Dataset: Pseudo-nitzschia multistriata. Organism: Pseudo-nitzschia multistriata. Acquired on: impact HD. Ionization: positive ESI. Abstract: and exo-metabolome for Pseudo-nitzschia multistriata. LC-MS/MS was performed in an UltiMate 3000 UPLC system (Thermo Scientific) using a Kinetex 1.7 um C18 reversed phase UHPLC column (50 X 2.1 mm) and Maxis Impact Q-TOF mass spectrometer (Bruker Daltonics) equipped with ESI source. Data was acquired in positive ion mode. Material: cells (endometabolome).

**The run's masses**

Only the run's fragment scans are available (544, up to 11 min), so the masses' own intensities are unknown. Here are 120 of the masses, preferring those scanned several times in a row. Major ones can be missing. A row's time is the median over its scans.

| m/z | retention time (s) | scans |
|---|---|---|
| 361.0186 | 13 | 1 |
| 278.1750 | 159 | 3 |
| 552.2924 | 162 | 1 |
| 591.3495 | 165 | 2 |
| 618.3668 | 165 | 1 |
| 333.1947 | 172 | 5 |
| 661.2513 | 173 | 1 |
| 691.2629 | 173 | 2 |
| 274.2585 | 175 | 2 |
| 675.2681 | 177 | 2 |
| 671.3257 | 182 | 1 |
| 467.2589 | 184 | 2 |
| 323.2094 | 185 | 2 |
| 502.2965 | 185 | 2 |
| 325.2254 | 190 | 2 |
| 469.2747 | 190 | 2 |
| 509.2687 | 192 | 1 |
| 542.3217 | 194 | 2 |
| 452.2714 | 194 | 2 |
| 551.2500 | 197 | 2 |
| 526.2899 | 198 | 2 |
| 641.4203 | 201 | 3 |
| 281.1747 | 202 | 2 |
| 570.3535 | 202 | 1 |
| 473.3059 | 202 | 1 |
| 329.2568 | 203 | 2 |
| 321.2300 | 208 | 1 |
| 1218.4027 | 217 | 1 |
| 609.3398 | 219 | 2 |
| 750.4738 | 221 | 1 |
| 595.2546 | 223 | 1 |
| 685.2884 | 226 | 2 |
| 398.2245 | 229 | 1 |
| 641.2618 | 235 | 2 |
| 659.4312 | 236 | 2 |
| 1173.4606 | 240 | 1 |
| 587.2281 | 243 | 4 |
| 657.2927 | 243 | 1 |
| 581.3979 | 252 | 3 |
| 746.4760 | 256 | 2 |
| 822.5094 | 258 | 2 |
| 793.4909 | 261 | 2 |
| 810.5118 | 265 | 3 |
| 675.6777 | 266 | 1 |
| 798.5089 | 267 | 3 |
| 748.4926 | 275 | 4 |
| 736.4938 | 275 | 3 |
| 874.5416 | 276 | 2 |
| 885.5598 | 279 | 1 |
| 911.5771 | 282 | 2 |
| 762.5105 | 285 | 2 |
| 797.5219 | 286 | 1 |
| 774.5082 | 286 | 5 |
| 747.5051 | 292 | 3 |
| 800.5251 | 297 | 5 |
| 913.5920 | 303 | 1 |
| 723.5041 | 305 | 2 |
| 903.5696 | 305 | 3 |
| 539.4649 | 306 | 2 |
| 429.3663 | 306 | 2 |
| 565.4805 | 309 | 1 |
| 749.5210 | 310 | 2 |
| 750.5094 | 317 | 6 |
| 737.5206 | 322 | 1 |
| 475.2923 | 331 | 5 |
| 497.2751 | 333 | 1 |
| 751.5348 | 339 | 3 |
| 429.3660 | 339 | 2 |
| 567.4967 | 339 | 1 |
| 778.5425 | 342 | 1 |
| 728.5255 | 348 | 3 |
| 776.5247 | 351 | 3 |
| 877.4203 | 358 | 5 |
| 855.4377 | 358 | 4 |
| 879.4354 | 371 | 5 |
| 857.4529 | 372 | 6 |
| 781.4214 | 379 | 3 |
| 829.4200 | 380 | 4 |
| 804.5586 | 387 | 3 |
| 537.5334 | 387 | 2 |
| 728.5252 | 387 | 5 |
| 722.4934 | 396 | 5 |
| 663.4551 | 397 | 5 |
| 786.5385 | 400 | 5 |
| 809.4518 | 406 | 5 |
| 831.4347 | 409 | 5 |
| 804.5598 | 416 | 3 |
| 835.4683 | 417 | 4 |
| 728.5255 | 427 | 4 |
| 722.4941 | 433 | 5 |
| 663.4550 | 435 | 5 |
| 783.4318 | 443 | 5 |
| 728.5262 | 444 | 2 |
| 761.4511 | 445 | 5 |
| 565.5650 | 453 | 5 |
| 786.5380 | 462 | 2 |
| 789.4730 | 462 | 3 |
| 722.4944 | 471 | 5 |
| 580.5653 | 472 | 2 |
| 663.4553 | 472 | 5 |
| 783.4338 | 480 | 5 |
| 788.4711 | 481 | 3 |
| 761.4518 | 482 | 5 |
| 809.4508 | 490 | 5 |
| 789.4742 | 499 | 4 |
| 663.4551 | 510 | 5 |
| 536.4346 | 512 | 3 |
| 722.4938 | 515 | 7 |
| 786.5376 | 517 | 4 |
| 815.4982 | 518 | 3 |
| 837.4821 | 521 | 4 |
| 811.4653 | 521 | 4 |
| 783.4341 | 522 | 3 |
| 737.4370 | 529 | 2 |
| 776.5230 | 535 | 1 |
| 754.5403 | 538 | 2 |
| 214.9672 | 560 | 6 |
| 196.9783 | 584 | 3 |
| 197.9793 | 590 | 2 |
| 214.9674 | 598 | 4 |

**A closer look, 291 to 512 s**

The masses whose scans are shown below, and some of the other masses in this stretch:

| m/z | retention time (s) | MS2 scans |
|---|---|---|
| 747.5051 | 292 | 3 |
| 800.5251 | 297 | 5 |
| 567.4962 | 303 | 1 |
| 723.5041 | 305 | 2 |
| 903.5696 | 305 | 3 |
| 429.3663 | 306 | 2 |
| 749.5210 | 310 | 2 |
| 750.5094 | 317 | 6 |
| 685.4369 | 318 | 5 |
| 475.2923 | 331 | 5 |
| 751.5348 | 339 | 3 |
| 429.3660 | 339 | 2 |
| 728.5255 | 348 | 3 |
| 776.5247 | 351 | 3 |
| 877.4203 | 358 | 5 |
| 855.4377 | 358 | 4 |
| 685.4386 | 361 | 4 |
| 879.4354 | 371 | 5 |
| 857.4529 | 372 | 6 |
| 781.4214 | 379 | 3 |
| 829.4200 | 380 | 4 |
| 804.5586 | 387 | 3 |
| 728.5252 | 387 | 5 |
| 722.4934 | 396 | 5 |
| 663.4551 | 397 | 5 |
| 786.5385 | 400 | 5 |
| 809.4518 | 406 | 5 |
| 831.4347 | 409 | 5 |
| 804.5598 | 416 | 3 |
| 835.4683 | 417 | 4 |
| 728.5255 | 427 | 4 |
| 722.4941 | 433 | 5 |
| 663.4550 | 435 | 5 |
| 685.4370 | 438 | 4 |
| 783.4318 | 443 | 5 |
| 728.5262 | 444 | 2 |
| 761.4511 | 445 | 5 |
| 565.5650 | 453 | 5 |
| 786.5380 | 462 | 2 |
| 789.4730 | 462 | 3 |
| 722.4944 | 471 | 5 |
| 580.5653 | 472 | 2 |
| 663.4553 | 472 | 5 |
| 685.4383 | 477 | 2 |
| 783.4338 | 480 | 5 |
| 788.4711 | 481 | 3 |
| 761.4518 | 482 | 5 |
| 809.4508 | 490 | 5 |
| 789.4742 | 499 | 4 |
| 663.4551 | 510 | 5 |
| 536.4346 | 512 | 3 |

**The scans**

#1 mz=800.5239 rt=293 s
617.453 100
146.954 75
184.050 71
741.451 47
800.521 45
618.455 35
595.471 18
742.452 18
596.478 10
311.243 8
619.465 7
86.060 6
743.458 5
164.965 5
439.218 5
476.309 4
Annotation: Ion formula probably C44H76NNaO8P+. Estimated probability 0.71. Class: Glycerophospholipids.
Peak formulas, by exact mass:
  m/z 800.521 precursor
  m/z 86.060 C4H8NO+

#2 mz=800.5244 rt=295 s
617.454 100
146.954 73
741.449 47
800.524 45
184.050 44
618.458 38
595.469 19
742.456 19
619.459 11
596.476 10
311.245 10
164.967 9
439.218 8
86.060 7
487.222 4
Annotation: Ion formula probably C44H76NNaO8P+. Estimated probability 0.71. Class: Glycerophospholipids.
Peak formulas, by exact mass:
  m/z 800.524 precursor
  m/z 742.456 C41H68NaO8P+•
  m/z 741.449 C41H67NaO8P+ loss of C3H9N
  m/z 487.222 C25H37NaO6P+
  m/z 86.060 C4H8NO+

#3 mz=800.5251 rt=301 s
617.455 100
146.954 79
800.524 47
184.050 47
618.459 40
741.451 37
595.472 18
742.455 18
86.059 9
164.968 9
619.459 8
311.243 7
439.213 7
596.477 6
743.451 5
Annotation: Ion formula probably C44H76NNaO8P+. Estimated probability 0.71. Class: Glycerophospholipids.

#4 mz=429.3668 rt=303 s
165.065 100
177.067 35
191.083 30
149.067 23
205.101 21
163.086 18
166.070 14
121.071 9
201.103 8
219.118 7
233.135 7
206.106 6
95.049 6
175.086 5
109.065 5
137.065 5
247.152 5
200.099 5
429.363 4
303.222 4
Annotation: Fragments with one fitting formula: 165.065 C8H9N2O2+, 109.065 C7H9O+, 95.049 C6H7O+.

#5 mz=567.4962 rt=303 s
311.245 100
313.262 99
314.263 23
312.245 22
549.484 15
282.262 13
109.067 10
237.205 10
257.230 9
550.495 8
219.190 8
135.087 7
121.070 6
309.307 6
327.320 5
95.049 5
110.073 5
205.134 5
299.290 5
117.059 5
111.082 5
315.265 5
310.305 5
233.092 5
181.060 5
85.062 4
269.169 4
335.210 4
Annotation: Losses from the precursor: H2O to 549.484. Fragments with one fitting formula: 95.049 C6H7O+.

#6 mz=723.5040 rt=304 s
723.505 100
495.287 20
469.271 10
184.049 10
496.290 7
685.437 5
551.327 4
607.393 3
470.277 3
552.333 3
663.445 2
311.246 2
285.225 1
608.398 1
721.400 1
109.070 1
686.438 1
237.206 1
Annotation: Ion formula probably C39H72NaO10+. A better scan would help confirm this.

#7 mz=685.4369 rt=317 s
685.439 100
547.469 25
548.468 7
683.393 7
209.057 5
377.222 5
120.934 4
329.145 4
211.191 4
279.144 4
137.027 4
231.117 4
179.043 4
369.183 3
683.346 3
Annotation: The ion is C42H63NaO4P+. Another ion of the same compound would help confirm this.

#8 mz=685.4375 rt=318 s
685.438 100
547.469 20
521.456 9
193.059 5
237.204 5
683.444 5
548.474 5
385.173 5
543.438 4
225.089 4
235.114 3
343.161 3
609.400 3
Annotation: Ion formula probably C42H63NaO4P+. Another ion of the same compound would help confirm this.

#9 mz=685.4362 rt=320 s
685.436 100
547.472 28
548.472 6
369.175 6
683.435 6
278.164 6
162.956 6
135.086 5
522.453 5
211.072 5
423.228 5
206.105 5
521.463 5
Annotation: The ion is C42H63NaO4P+. Another ion of the same compound would help confirm this.

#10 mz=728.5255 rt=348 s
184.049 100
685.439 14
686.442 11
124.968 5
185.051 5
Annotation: Ion formula probably C40H75NO8P+. Another ion of the same compound would help confirm this. Estimated probability 0.58.

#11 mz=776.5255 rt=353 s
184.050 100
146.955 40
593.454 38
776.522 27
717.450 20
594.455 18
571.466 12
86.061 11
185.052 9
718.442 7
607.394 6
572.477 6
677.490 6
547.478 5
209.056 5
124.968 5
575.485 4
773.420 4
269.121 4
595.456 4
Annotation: Losses from the precursor: C3H9N to 717.450. Fragments with one fitting formula: 86.061 C4H8NO+.

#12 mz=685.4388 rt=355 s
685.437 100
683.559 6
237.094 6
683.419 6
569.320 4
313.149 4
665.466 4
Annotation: The ion is C42H63NaO4P+. Another ion of the same compound would help confirm this.

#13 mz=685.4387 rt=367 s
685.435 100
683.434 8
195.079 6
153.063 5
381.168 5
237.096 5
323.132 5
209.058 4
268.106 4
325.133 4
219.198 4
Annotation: Ion formula probably C42H63NaO4P+. Another ion of the same compound would help confirm this.

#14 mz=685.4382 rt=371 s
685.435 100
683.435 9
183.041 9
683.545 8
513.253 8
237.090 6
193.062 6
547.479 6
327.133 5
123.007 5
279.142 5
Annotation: The ion is C42H63NaO4P+. Another ion of the same compound would help confirm this.

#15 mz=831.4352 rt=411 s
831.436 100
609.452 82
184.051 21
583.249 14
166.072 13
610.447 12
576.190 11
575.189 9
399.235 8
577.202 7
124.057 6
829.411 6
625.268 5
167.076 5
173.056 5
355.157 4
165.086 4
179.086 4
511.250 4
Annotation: Fragments with one fitting formula: 173.056 C6H9N2O4+, 166.072 C6H8N5O+.

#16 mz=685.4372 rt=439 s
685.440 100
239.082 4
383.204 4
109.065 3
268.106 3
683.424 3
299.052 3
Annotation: The ion is C42H63NaO4P+. Another ion of the same compound would help confirm this.

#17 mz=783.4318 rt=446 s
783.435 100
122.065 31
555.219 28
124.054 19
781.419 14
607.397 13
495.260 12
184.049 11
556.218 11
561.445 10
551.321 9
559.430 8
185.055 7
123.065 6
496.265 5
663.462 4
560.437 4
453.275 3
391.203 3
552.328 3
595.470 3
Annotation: Losses from the precursor: C6H8O6 to 607.397. Fragments with one fitting formula: 123.065 C4H11O4+.

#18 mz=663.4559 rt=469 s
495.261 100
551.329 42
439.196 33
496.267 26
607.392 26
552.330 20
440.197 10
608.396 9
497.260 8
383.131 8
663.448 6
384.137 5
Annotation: The ion is C42H64O4P+. A better scan would help confirm this.

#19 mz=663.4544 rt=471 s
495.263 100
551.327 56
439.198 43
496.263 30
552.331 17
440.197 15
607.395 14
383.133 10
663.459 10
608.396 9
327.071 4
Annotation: The ion is C42H64O4P+. A better scan would help confirm this.

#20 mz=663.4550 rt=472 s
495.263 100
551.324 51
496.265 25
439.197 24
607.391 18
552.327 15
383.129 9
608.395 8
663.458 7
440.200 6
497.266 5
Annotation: The ion is C42H64O4P+. A better scan would help confirm this.

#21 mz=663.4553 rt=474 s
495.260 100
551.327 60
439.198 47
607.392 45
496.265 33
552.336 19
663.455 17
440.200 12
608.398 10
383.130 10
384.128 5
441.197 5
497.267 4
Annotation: The ion is C42H64O4P+. Much of the strong signal is not assigned to this ion.

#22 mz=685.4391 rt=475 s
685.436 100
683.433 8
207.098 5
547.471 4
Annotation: The ion is C42H63NaO4P+. Another ion of the same compound would help confirm this.

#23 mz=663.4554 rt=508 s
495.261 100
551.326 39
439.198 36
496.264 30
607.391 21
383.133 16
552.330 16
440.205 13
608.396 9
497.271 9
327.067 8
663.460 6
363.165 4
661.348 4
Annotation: The ion is C42H64O4P+. A better scan would help confirm this.

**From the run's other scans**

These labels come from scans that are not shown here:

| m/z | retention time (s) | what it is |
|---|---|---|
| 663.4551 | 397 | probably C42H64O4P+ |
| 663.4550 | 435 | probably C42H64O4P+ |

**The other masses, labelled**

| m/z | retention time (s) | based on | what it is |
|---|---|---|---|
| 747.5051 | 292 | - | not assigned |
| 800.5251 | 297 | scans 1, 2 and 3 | tentatively C44H76NNaO8P+ |
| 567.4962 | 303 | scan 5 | not assigned |
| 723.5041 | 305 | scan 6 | tentatively C39H72NaO10+ |
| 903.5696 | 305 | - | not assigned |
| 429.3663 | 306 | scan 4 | not assigned |
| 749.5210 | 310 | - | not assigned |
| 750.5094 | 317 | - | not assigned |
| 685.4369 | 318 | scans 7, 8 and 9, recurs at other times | probably C42H63NaO4P+ (perhaps background, or a peak's tail) |
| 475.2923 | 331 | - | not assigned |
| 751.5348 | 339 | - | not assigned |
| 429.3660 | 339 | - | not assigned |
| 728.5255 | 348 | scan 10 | tentatively C40H75NO8P+ |
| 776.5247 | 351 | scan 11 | not assigned |
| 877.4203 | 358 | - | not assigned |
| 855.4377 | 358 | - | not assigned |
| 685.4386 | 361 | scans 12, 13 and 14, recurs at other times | probably C42H63NaO4P+ (perhaps background, or a peak's tail) |
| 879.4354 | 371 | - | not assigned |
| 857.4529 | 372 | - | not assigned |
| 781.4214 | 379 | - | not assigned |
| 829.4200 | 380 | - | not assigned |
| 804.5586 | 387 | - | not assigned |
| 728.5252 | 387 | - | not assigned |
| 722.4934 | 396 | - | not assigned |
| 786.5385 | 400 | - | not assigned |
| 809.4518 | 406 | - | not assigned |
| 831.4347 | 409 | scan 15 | not assigned |
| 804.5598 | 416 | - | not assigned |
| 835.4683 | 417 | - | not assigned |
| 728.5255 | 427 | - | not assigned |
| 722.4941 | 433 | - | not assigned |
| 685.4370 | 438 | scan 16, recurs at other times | probably C42H63NaO4P+ (perhaps background, or a peak's tail) |
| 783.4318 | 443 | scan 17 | not assigned |
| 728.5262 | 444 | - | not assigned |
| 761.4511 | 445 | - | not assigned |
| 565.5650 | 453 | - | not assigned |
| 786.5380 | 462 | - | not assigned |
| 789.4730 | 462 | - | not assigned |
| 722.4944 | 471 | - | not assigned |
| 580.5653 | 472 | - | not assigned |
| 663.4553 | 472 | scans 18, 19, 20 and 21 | probably C42H64O4P+ |
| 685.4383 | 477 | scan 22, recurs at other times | probably C42H63NaO4P+ (perhaps background, or a peak's tail) |
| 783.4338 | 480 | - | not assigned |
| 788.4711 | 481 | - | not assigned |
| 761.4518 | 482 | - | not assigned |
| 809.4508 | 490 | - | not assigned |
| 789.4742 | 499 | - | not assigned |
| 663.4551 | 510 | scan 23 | probably C42H64O4P+ |
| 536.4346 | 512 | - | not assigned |